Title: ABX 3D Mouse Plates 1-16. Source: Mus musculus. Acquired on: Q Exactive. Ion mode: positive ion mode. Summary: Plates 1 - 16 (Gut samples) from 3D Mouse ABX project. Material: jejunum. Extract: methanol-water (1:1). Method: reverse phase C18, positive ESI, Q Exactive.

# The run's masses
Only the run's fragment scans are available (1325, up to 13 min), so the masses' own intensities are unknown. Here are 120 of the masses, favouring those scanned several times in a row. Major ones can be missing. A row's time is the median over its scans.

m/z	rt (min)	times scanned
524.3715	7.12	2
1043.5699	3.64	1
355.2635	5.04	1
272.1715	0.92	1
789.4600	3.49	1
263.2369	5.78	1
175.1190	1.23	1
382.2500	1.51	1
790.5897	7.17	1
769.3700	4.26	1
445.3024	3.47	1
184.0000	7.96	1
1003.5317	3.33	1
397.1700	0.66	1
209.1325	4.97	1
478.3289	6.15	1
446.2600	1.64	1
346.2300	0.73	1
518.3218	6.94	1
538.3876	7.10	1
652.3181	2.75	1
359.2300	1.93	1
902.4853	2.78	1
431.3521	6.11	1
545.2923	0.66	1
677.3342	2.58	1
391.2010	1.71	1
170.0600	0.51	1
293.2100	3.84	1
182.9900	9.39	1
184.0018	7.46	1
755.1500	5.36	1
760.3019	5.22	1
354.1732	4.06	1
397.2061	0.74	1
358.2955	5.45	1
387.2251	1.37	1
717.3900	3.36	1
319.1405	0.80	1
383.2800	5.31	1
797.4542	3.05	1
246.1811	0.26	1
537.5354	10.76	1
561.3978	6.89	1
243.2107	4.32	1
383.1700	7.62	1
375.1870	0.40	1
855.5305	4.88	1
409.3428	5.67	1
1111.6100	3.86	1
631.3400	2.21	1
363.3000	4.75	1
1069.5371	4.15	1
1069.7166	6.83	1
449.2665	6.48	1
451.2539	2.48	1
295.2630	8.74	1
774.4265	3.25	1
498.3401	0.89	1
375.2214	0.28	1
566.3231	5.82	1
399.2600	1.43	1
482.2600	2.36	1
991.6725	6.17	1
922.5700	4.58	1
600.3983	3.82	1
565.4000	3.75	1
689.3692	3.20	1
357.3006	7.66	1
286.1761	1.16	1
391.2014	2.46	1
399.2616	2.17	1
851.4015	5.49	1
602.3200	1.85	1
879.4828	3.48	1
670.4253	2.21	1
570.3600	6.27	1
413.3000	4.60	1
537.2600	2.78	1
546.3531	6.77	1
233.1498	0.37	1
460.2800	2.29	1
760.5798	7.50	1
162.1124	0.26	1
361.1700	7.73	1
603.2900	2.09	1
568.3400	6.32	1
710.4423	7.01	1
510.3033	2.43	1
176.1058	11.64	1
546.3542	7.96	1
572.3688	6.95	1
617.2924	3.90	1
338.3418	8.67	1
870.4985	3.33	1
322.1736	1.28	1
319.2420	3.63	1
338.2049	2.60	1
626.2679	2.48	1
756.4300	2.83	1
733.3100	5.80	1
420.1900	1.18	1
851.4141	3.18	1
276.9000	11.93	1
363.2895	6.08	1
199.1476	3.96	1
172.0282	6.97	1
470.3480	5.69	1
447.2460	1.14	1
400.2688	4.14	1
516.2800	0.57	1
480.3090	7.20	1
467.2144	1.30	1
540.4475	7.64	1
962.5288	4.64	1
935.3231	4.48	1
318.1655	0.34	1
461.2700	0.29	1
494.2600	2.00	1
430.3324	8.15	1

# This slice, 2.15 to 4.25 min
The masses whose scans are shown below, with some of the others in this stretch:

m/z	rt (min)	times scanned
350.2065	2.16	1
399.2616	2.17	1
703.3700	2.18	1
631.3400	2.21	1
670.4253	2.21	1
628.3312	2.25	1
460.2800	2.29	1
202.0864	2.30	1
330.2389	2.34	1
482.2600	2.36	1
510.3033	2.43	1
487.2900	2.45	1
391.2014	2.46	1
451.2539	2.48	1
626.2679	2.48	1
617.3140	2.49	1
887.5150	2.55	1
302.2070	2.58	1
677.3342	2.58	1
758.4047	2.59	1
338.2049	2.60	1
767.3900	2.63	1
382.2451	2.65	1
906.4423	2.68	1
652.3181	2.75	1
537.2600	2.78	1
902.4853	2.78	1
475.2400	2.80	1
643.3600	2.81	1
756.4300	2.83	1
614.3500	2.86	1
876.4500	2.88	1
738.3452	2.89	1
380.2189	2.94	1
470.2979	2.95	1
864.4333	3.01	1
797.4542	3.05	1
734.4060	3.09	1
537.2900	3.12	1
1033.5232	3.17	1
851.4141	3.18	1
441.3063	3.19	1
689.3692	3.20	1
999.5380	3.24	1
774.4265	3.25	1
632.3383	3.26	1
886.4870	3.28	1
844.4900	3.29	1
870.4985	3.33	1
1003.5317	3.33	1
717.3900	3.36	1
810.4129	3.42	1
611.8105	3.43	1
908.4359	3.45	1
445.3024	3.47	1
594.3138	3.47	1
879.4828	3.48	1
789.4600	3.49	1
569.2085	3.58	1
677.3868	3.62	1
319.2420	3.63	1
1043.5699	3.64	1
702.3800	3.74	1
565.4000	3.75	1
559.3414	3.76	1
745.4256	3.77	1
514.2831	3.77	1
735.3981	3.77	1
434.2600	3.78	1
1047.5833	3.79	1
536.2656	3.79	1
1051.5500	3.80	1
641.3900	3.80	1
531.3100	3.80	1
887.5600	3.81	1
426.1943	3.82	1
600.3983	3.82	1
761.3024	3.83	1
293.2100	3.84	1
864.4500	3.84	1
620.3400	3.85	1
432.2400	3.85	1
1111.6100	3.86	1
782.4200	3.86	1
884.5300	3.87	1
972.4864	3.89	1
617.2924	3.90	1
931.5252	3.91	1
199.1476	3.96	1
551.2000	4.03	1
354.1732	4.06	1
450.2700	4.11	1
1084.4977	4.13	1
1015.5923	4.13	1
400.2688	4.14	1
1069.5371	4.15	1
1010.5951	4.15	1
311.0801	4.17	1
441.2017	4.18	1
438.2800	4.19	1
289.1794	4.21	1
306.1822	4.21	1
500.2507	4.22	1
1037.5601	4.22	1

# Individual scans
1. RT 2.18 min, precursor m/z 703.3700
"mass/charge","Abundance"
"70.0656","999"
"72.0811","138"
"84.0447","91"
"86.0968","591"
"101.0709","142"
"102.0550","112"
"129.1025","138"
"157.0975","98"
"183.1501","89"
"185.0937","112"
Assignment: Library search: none. No confident formula. By mass alone: 157.0975 C7H13N2O2+, 102.0550 C4H8NO2+, 101.0709 C4H9N2O+, 86.0968 C5H12N+, 84.0447 C4H6NO+, 72.0811 C4H10N+, 70.0656 C4H8N+. Possible markers: 86.0968 (leucine or isoleucine immonium), 70.0656 (proline immonium).

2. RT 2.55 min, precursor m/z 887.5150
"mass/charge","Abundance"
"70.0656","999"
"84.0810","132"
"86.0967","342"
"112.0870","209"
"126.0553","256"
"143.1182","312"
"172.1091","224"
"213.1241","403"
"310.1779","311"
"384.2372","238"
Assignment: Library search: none. No confident formula. By mass alone: 143.1182 C7H15N2O+, 126.0553 C6H8NO2+, 112.0870 C5H10N3+, 86.0967 C5H12N+, 84.0810 C5H10N+, 70.0656 C4H8N+. Possible markers: 86.0967 (leucine or isoleucine immonium), 70.0656 (proline immonium).

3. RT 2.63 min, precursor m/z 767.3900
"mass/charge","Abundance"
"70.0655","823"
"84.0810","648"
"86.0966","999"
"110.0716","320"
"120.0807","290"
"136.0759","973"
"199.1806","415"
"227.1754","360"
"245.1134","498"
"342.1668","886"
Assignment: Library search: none. No confident formula. By mass alone: 136.0759 C8H10NO+, 120.0807 C8H10N+, 110.0716 C5H8N3+, 86.0966 C5H12N+, 84.0810 C5H10N+, 70.0655 C4H8N+. Possible markers: 136.0759 (tyrosine immonium), 120.0807 (phenylalanine immonium), 110.0716 (histidine immonium).

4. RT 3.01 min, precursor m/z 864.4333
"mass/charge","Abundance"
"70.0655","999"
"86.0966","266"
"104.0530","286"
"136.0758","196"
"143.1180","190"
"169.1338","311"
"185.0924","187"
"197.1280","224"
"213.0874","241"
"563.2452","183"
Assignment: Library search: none. No confident formula. By mass alone: 169.1338 C9H17N2O+, 143.1180 C7H15N2O+, 136.0758 C8H10NO+, 86.0966 C5H12N+, 70.0655 C4H8N+. Possible markers: 136.0758 (tyrosine immonium), 86.0966 (leucine or isoleucine immonium), 70.0655 (proline immonium).

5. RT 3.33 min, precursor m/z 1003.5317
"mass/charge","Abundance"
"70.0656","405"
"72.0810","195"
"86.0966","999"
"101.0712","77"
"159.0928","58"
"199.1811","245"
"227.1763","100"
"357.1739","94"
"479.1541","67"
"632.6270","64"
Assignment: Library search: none. No confident formula. By mass alone: 101.0712 C4H9N2O+, 86.0966 C5H12N+, 72.0810 C4H10N+, 70.0656 C4H8N+. Possible markers: 86.0966 (leucine or isoleucine immonium), 70.0656 (proline immonium).

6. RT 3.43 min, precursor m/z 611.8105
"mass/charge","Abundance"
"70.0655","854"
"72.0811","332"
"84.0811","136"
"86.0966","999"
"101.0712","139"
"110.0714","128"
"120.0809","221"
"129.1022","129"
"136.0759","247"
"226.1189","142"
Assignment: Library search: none. No confident formula. By mass alone: 136.0759 C8H10NO+, 120.0809 C8H10N+, 110.0714 C5H8N3+, 101.0712 C4H9N2O+, 86.0966 C5H12N+, 84.0811 C5H10N+, 72.0811 C4H10N+, 70.0655 C4H8N+. Possible markers: 136.0759 (tyrosine immonium), 120.0809 (phenylalanine immonium), 86.0966 (leucine or isoleucine immonium).

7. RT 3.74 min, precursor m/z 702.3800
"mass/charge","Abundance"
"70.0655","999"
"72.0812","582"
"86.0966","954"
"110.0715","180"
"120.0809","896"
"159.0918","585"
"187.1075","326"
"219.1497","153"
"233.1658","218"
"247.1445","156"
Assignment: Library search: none. No confident formula. By mass alone: 159.0918 C10H11N2+, 120.0809 C8H10N+, 110.0715 C5H8N3+, 86.0966 C5H12N+, 72.0812 C4H10N+, 70.0655 C4H8N+. Possible markers: 159.0918 (tryptophan immonium), 120.0809 (phenylalanine immonium), 110.0715 (histidine immonium).

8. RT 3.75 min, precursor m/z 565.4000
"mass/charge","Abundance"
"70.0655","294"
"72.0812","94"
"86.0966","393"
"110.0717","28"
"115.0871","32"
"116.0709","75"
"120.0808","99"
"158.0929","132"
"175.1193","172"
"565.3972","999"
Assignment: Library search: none. No confident formula. By mass alone: 120.0808 C8H10N+, 116.0709 C5H10NO2+, 115.0871 C5H11N2O+, 110.0717 C5H8N3+, 86.0966 C5H12N+, 72.0812 C4H10N+, 70.0655 C4H8N+. Possible markers: 120.0808 (phenylalanine immonium), 86.0966 (leucine or isoleucine immonium), 70.0655 (proline immonium).

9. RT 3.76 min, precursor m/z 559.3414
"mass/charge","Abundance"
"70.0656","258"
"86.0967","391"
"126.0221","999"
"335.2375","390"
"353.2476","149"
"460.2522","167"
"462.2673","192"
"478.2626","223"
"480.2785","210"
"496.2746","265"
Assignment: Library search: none. Tentative formulas, best first: C28H51N2O7S+ 0.13. By mass alone: 86.0967 C5H12N+, 70.0656 C4H8N+. Possible markers: 86.0967 (leucine or isoleucine immonium), 70.0656 (proline immonium).

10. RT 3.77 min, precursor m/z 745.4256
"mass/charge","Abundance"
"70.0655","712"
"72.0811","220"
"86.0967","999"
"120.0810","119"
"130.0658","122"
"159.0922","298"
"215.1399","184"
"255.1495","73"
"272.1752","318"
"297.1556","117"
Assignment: Ion formula probably C36H57N8O9+.
Peaks:
- 272.1752 C16H22N3O+
- 255.1495 C16H19N2O+
- 215.1399 C10H19N2O3+
- 159.0922 C10H11N2+
- 130.0658 C9H8N+
- 120.0810 C8H10N+
- 86.0967 C5H12N+
- 72.0811 C4H10N+
- 70.0655 C4H8N+

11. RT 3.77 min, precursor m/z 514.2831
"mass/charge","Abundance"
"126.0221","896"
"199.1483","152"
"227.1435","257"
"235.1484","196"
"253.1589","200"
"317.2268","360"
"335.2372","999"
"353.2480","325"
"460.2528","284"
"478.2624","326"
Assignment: [M+H]+ of C26H43NO7S; best candidate, uncertain: 7-oxo-taurodeoxycholate, CC(CCC(=O)NCCS(=O)(=O)O)C1CCC2C3C(=O)CC4CC(O)CCC4(C)C3CC(O)C12C. Class: Steroids and steroid derivatives.
Candidates for C26H43NO7S [M+H]+, with the chance of each:
- 7-oxo-taurodeoxycholate, CC(CCC(=O)NCCS(=O)(=O)O)C1CCC2C3C(=O)CC4CC(O)CCC4(C)C3CC(O)C12C 0.55
- not listed 0.45
Peaks:
- 478.2624 C26H40NO5S+
- 460.2528 C26H38NO4S+
- 353.2480 C24H33O2+
- 335.2372 C24H31O+
- 317.2268 C24H29+
- 253.1589 C18H21O+
- 235.1484 C18H19+
- 227.1435 C16H19O+
- 199.1483 C15H19+
- 126.0221 C2H8NO3S+

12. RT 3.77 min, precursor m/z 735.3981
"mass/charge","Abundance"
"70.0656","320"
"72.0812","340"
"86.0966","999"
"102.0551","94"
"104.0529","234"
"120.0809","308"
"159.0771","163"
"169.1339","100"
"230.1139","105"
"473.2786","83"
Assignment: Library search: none. No confident formula. By mass alone: 169.1339 C9H17N2O+, 159.0771 C6H11N2O3+, 120.0809 C8H10N+, 102.0551 C4H8NO2+, 86.0966 C5H12N+, 72.0812 C4H10N+, 70.0656 C4H8N+. Possible markers: 120.0809 (phenylalanine immonium), 86.0966 (leucine or isoleucine immonium), 70.0656 (proline immonium).

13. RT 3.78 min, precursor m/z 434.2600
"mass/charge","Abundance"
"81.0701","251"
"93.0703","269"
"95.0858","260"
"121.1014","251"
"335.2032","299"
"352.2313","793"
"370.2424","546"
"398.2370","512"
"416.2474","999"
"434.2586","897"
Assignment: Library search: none. No confident formula. By mass alone: 121.1014 C9H13+, 95.0858 C7H11+, 93.0703 C7H9+, 81.0701 C6H9+.

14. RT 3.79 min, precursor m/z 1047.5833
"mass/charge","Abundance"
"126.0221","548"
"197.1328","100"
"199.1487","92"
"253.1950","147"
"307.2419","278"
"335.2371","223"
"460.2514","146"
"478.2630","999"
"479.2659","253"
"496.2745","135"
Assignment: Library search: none. No confident formula.

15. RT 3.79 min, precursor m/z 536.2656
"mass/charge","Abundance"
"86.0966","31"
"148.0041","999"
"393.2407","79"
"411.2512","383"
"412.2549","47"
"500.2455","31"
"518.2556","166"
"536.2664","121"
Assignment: Appears at about the same time as scan 11, and together they fit one molecule, C26H43NO7S, as [M+H]+ there and [M+Na]+ here. From this scan alone: Tentatively CC(CCC(=O)NCCS(=O)(=O)O)C1CCC2C3C(O)CC4CC(O)CCC4(C)C3CC(=O)C12C or a related isomer (C26H43NO7S, [M+Na]+). Class: Steroids and steroid derivatives.
Peaks:
- 536.2664 C26H43NNaO7S+ precursor
- 518.2556 C26H41NNaO6S+
- 411.2512 C24H36NaO4+

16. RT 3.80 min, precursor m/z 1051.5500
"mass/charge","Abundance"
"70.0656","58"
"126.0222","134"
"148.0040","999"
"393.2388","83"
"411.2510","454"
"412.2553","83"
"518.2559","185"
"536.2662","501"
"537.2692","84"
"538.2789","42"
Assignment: Ion formula probably C52H86N2NaO14S2+. What was isolated is the M+2 isotope of that ion.

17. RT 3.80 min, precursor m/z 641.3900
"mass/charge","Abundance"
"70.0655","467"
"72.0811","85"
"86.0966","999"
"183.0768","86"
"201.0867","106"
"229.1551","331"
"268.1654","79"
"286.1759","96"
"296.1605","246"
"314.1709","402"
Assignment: C30H53N6O9+; most likely C30H52N6O9 as [M+H]+. No structure assigned.
Peaks:
- 314.1709 C14H24N3O5+
- 296.1605 C14H22N3O4+
- 286.1759 C13H24N3O4+
- 268.1654 C13H22N3O3+
- 229.1551 C11H21N2O3+
- 201.0867 C8H13N2O4+
- 183.0768 C8H11N2O3+
- 86.0966 C5H12N+
- 72.0811 C4H10N+
- 70.0655 C4H8N+

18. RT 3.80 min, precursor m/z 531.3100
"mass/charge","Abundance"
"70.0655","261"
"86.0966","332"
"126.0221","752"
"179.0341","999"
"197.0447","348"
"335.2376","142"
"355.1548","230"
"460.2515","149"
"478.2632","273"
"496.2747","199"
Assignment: Comes out with scan 11, and together they fit one molecule, C26H43NO7S, as [M+H]+ there and [M+NH4]+ here. That would make the ion C26H47N2O7S+.
Candidates for C26H43NO7S [M+NH4]+, with the chance of each:
- CC(CCC(=O)NCCS(=O)(=O)O)C1CCC2C3C(=O)C(O)C4CC(O)CCC4(C)C3CCC12C (in silico) 0.11
- 7-oxo-taurodeoxycholate, CC(CCC(=O)NCCS(=O)(=O)O)C1CCC2C3C(=O)CC4CC(O)CCC4(C)C3CC(O)C12C 0.04
- not listed 0.85
Peaks:
- 496.2747 C26H42NO6S+
- 478.2632 C26H40NO5S+
- 460.2515 C26H38NO4S+
- 355.1548 C13H27N2O7S+
- 197.0447 C9H9O5+
- 179.0341 C9H7O4+
- 126.0221 C2H8NO3S+
- 86.0966 C5H12N+
- 70.0655 C4H8N+

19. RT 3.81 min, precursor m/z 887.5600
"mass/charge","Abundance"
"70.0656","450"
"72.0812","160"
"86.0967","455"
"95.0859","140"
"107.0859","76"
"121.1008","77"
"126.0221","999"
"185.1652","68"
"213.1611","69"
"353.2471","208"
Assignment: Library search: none. No confident formula. By mass alone: 121.1008 C9H13+, 107.0859 C8H11+, 95.0859 C7H11+, 86.0967 C5H12N+, 72.0812 C4H10N+, 70.0656 C4H8N+. Possible markers: 86.0967 (leucine or isoleucine immonium), 70.0656 (proline immonium).

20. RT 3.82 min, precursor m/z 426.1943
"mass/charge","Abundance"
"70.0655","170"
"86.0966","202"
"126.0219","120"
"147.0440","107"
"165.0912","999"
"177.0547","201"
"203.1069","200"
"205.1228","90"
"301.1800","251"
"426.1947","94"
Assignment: C21H32NO6S+; most likely C21H31NO6S as [M+H]+. No structure assigned.
Peaks:
- 426.1947 C21H32NO6S+ precursor
- 301.1800 C19H25O3+
- 205.1228 C13H17O2+
- 203.1069 C13H15O2+
- 177.0547 C10H9O3+
- 165.0912 C10H13O2+
- 147.0440 C9H7O2+
- 126.0219 C2H8NO3S+
- 86.0966 C5H12N+
- 70.0655 C4H8N+

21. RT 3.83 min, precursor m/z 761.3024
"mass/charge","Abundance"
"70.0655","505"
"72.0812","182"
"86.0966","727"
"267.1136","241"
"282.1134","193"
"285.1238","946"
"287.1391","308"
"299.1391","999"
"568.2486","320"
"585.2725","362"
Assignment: Tentatively C=CC1=C(C)C(=CC2=NC(Cc3[nH]c(C=C4NC(=O)C(C)=C4C=C)c(C)c3CCC(=O)OC3OC(C(=O)O)C(O)C(O)C3O)C(CCC(=O)O)=C2C)NC1=O or a related isomer (C39H44N4O12, [M+H]+).
Candidates for C39H44N4O12 [M+H]+, with the chance of each:
- C=CC1=C(C)C(=CC2=NC(Cc3[nH]c(C=C4NC(=O)C(C)=C4C=C)c(C)c3CCC(=O)OC3OC(C(=O)O)C(O)C(O)C3O)C(CCC(=O)O)=C2C)NC1=O 0.24
- Bilirubin glucuronide, C=CC1=C(C)C(=Cc2[nH]c(Cc3[nH]c(C=C4NC(=O)C(C)=C4C=C)c(C)c3CCC(=O)O)c(CCC(=O)OC3OC(C(=O)O)C(O)C(O)C3O)c2C)NC1=O 0.21
- C=CC1=C(C)C(=Cc2[nH]c(Cc3[nH]c(C=C4NC(=O)C(C)=C4C=C)c(C)c3CCC(=O)OC3C(O)C(O)OC(C(=O)O)C3O)c(CCC(=O)O)c2C)NC1=O 0.04
- C=CC1=C(C)C(=Cc2[nH]c(Cc3[nH]c(C=C4NC(=O)C(C)=C4C=C)c(C)c3CCC(=O)O)c(CCC(=O)OC3C(O)C(O)OC(C(=O)O)C3O)c2C)NC1=O 0.04
- not listed 0.47
Peaks:
- 585.2725 C33H37N4O6+
- 299.1391 C17H19N2O3+
- 287.1391 C16H19N2O3+
- 285.1238 C16H17N2O3+
- 282.1134 C17H16NO3+
- 267.1136 C16H15N2O2+
- 86.0966 C5H12N+
- 72.0812 C4H10N+
- 70.0655 C4H8N+

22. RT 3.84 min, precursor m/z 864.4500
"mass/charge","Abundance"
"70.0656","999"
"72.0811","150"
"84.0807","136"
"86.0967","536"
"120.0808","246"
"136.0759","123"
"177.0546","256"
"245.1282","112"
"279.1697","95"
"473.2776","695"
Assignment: Tentatively H-Tyr-Pro-Phe-Val-Glu-Pro-Ile-OH, CCC(C)C(NC(=O)C1CCCN1C(=O)C(CCC(=O)O)NC(=O)C(NC(=O)C(Cc1ccccc1)NC(=O)C1CCCN1C(=O)C(N)Cc1ccc(O)cc1)C(C)C)C(=O)O or a related isomer (C44H61N7O11, [M+H]+).
Peaks:
- 473.2776 C25H37N4O5+
- 245.1282 C14H17N2O2+
- 177.0546 C10H9O3+
- 136.0759 C8H10NO+
- 120.0808 C8H10N+
- 86.0967 C5H12N+
- 84.0807 C5H10N+
- 72.0811 C4H10N+
- 70.0656 C4H8N+

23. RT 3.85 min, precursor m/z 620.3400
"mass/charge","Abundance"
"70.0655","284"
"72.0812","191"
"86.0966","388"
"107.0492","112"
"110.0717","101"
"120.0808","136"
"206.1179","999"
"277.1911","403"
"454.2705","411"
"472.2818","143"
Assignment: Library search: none. No confident formula. By mass alone: 120.0808 C8H10N+, 110.0717 C5H8N3+, 107.0492 C7H7O+, 86.0966 C5H12N+, 72.0812 C4H10N+, 70.0655 C4H8N+. Possible markers: 86.0966 (leucine or isoleucine immonium), 70.0655 (proline immonium).

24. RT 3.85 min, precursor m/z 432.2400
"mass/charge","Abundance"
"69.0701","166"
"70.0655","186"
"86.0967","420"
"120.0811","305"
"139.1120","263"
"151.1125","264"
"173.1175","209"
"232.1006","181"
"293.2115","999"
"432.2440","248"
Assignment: Ion formula probably C21H38NO6S+. This ion alone may not settle the call.
Peaks:
- 432.2440 C21H38NO6S+ precursor
- 293.2115 C18H29O3+
- 232.1006 C10H18NO3S+
- 173.1175 C9H17O3+
- 151.1125 C10H15O+
- 139.1120 C9H15O+
- 120.0811 C8H10N+
- 86.0967 C5H12N+
- 70.0655 C4H8N+
- 69.0701 C5H9+

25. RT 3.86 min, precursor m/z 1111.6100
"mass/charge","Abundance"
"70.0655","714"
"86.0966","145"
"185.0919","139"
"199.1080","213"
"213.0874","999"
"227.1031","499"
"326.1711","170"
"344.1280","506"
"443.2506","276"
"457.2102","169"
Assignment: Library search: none. No confident formula. By mass alone: 86.0966 C5H12N+, 70.0655 C4H8N+. Possible markers: 70.0655 (proline immonium).

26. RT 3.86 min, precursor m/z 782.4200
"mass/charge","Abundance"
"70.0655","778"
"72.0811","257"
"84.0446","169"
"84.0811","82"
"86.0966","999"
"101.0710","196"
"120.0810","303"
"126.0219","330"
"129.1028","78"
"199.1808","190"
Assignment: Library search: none. No confident formula. By mass alone: 120.0810 C8H10N+, 101.0710 C4H9N2O+, 86.0966 C5H12N+, 84.0811 C5H10N+, 84.0446 C4H6NO+, 72.0811 C4H10N+, 70.0655 C4H8N+. Possible markers: 120.0810 (phenylalanine immonium), 86.0966 (leucine or isoleucine immonium), 84.0446 (glutamate or glutamine fragment).

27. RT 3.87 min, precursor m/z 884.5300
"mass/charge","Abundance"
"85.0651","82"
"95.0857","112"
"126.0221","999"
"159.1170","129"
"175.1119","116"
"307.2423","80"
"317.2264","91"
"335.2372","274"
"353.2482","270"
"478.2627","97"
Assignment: Ion formula probably C42H82N3O12S2+. This ion alone may not settle the call.
Peaks:
- 175.1119 C12H15O+
- 159.1170 C12H15+
- 126.0221 C2H8NO3S+
- 95.0857 C7H11+
- 85.0651 C5H9O+

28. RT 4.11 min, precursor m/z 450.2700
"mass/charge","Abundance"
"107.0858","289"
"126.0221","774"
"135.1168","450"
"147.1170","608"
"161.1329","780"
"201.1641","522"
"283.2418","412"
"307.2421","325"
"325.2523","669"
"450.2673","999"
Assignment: Tentatively CC(CC(=O)NCCS(=O)(=O)O)C1CCC2C3C(O)CC4CC(O)CCC4(C)C3CCC12C or a related isomer (C25H43NO6S, [M+H-2H2O]+). Class: Steroids and steroid derivatives.
Peaks:
- 450.2673 C25H40NO4S+ precursor
- 325.2523 C23H33O+
- 307.2421 C23H31+
- 283.2418 C21H31+
- 201.1641 C15H21+
- 161.1329 C12H17+
- 147.1170 C11H15+
- 135.1168 C10H15+
- 126.0221 C2H8NO3S+
- 107.0858 C8H11+

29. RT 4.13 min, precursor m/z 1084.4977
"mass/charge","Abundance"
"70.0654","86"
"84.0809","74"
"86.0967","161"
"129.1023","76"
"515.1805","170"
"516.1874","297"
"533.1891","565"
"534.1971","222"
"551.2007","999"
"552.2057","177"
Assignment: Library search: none. No confident formula. By mass alone: 86.0967 C5H12N+, 84.0809 C5H10N+, 70.0654 C4H8N+. Possible markers: 86.0967 (leucine or isoleucine immonium).

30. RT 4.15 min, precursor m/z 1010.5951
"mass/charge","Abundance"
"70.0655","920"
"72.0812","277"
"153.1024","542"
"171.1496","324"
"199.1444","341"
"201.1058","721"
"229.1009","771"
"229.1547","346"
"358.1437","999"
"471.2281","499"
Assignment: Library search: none. No confident formula. By mass alone: 171.1496 C9H19N2O+, 153.1024 C8H13N2O+, 72.0812 C4H10N+, 70.0655 C4H8N+. Possible markers: 70.0655 (proline immonium).

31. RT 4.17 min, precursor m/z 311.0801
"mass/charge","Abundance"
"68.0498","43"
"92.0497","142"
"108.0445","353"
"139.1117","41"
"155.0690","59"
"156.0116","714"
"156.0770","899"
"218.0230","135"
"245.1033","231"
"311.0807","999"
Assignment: Putatively Sulfadimethoxine (C12H14N4O4S, [M+H]+): COc1cc(NS(=O)(=O)c2ccc(N)cc2)nc(OC)n1. (Benzenoids > Benzene and substituted derivatives).
Peaks:
- 311.0807 C12H15N4O4S+ precursor
- 245.1033 C12H13N4O2+
- 218.0230 C6H8N3O4S+
- 156.0770 C6H10N3O2+
- 156.0116 C6H6NO2S+
- 108.0445 C6H6NO+
- 92.0497 C6H6N+

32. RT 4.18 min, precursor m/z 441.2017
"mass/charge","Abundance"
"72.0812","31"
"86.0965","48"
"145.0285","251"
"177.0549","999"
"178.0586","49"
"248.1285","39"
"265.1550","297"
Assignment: C24H28N2O6, [M+H]+: Diferuloyl putrescine or an isomer (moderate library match). c1cc(O)c(OC)cc1C=CC(=O)NCCCCNC(=O)C=Cc1ccc(O)c(OC)c1. (Benzenoids / Phenols).
Peaks:
- 265.1550 C14H21N2O3+
- 248.1285 C14H18NO3+
- 177.0549 C10H9O3+
- 145.0285 C9H5O2+

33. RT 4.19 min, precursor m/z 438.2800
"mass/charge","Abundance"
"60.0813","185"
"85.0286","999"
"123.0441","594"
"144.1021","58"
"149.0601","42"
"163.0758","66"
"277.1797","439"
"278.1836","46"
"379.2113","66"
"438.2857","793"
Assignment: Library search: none. No confident formula. By mass alone: 144.1021 C7H14NO2+, 123.0441 C7H7O2+, 85.0286 C4H5O2+, 60.0813 C3H10N+. Possible markers: 85.0286 (the acylcarnitine marker).

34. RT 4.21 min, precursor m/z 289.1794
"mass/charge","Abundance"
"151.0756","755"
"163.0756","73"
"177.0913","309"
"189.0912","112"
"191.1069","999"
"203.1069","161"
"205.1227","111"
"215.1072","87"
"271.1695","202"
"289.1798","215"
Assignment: Composition C18H25O3+; not identified further.
Peaks:
- 289.1798 C18H25O3+ precursor
- 271.1695 C18H23O2+
- 215.1072 C14H15O2+
- 205.1227 C13H17O2+
- 203.1069 C13H15O2+
- 191.1069 C12H15O2+
- 189.0912 C12H13O2+
- 177.0913 C11H13O2+
- 163.0756 C10H11O2+
- 151.0756 C9H11O2+

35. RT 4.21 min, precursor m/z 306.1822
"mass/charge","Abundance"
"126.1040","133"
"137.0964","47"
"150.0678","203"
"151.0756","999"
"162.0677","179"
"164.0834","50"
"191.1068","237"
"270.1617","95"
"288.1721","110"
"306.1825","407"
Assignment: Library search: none. Tentative formulas, best first: C16H24N3O3+ 0.37. Mass differences fit H2O to 288.1721.

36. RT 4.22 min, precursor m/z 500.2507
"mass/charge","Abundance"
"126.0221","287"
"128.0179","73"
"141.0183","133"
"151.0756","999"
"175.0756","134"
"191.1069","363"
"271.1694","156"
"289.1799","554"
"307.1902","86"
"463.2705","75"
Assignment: C24H38NO10+; most likely C24H34O10 as [M+NH4]+. No structure assigned.
Peaks:
- 307.1902 C18H27O4+
- 289.1799 C18H25O3+
- 271.1694 C18H23O2+
- 191.1069 C12H15O2+
- 175.0756 C11H11O2+
- 151.0756 C9H11O2+
- 141.0183 C6H5O4+

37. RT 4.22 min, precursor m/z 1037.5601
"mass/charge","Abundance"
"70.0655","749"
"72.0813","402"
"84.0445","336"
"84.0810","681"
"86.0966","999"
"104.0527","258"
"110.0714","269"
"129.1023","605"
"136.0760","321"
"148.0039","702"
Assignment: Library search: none. No confident formula. By mass alone: 136.0760 C8H10NO+, 110.0714 C5H8N3+, 86.0966 C5H12N+, 84.0810 C5H10N+, 84.0445 C4H6NO+, 72.0813 C4H10N+, 70.0655 C4H8N+. Possible markers: 136.0760 (tyrosine immonium), 110.0714 (histidine immonium), 86.0966 (leucine or isoleucine immonium).

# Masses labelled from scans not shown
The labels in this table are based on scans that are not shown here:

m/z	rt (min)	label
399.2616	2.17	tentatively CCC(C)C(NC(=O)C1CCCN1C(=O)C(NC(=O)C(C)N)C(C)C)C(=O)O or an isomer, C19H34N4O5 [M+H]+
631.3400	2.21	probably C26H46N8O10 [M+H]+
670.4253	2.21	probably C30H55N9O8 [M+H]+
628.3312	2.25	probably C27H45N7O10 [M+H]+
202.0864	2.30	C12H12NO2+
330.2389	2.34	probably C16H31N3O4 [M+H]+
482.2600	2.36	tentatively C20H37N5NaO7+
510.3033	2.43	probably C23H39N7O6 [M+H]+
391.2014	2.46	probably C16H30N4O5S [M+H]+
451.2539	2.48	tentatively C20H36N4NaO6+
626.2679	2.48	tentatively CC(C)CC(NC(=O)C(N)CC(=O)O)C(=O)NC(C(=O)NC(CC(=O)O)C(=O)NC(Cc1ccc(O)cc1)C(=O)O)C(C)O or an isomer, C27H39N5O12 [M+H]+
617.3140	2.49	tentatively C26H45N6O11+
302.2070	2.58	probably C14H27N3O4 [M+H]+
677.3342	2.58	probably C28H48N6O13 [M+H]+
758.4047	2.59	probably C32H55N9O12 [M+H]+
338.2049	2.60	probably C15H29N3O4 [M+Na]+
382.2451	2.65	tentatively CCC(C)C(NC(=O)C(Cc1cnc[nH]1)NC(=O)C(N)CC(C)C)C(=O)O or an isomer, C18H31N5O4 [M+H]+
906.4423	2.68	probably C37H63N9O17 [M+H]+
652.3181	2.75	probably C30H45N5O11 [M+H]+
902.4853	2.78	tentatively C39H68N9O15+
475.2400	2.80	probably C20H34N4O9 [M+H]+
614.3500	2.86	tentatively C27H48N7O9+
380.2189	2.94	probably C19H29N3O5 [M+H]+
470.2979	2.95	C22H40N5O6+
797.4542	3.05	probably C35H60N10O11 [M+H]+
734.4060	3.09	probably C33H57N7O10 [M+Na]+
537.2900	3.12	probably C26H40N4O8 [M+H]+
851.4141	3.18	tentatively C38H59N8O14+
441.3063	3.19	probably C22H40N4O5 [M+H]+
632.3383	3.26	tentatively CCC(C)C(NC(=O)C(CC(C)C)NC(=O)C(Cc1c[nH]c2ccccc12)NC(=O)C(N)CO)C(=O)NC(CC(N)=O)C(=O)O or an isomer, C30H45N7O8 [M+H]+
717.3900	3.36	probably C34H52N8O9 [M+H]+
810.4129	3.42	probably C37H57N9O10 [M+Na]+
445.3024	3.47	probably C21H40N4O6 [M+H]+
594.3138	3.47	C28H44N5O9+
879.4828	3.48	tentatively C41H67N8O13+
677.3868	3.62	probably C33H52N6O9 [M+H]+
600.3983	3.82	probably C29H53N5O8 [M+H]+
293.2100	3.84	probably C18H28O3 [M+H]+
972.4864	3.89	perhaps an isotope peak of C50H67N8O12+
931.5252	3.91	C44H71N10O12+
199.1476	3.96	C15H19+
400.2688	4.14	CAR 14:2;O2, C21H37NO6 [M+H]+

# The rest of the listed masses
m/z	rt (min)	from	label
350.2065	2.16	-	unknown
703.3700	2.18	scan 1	unknown
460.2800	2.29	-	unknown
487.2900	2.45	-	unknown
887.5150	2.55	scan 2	unknown
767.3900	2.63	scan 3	unknown
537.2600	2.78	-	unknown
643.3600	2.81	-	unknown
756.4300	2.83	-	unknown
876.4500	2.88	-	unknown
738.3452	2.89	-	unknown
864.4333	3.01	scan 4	unknown
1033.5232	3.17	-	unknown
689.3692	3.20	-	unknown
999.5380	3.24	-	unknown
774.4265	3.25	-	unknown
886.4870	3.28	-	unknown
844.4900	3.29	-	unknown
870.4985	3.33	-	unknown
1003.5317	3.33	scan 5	unknown
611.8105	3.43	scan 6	unknown
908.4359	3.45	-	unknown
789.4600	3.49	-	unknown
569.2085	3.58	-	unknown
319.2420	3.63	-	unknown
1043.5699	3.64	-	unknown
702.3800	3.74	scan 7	unknown
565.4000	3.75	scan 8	unknown
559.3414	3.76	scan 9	unknown
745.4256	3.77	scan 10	tentatively C36H57N8O9+
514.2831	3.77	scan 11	tentatively 7-oxo-taurodeoxycholate, C26H43NO7S [M+H]+
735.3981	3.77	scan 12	unknown
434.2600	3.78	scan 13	unknown
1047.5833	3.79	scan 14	unknown
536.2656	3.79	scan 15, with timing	tentatively CC(CCC(=O)NCCS(=O)(=O)O)C1CCC2C3C(O)CC4CC(O)CCC4(C)C3CC(=O)C12C or an isomer, C26H43NO7S [M+Na]+, though it may just be [M+Na]+ of the molecule that gives 514.2831 (tentatively 7-oxo-taurodeoxycholate)
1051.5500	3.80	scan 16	perhaps an isotope peak of C52H86N2NaO14S2+
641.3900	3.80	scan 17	probably C30H52N6O9 [M+H]+
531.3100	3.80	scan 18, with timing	probably [M+NH4]+ of the molecule that gives 514.2831 (tentatively 7-oxo-taurodeoxycholate)
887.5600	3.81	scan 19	unknown
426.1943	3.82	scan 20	probably C21H31NO6S [M+H]+
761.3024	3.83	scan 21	tentatively C=CC1=C(C)C(=CC2=NC(Cc3[nH]c(C=C4NC(=O)C(C)=C4C=C)c(C)c3CCC(=O)OC3OC(C(=O)O)C(O)C(O)C3O)C(CCC(=O)O)=C2C)NC1=O or an isomer, C39H44N4O12 [M+H]+
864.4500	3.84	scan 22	tentatively H-Tyr-Pro-Phe-Val-Glu-Pro-Ile-OH or an isomer, C44H61N7O11 [M+H]+
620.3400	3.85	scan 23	unknown
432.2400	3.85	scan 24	tentatively C21H38NO6S+
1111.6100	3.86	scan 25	unknown
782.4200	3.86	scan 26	unknown
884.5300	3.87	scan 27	tentatively C42H82N3O12S2+
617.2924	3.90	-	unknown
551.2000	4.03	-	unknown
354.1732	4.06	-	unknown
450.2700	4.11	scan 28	tentatively CC(CC(=O)NCCS(=O)(=O)O)C1CCC2C3C(O)CC4CC(O)CCC4(C)C3CCC12C or an isomer, C25H43NO6S [M+H-2H2O]+
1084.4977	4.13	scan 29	unknown
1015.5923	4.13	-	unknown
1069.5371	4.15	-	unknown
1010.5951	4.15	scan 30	unknown
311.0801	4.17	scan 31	putatively Sulfadimethoxine, C12H14N4O4S [M+H]+, often an added standard
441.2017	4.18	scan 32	tentatively Diferuloyl putrescine or an isomer, C24H28N2O6 [M+H]+
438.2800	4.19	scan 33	unknown
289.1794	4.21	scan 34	C18H25O3+
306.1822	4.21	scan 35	unknown
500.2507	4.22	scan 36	probably C24H34O10 [M+NH4]+
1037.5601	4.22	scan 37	unknown

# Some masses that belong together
- At 3.77 min, 2 masses probably come from one molecule, tentatively 7-oxo-taurodeoxycholate (C26H43NO7S): 514.2831 [M+H]+ and 531.3100 [M+NH4]+.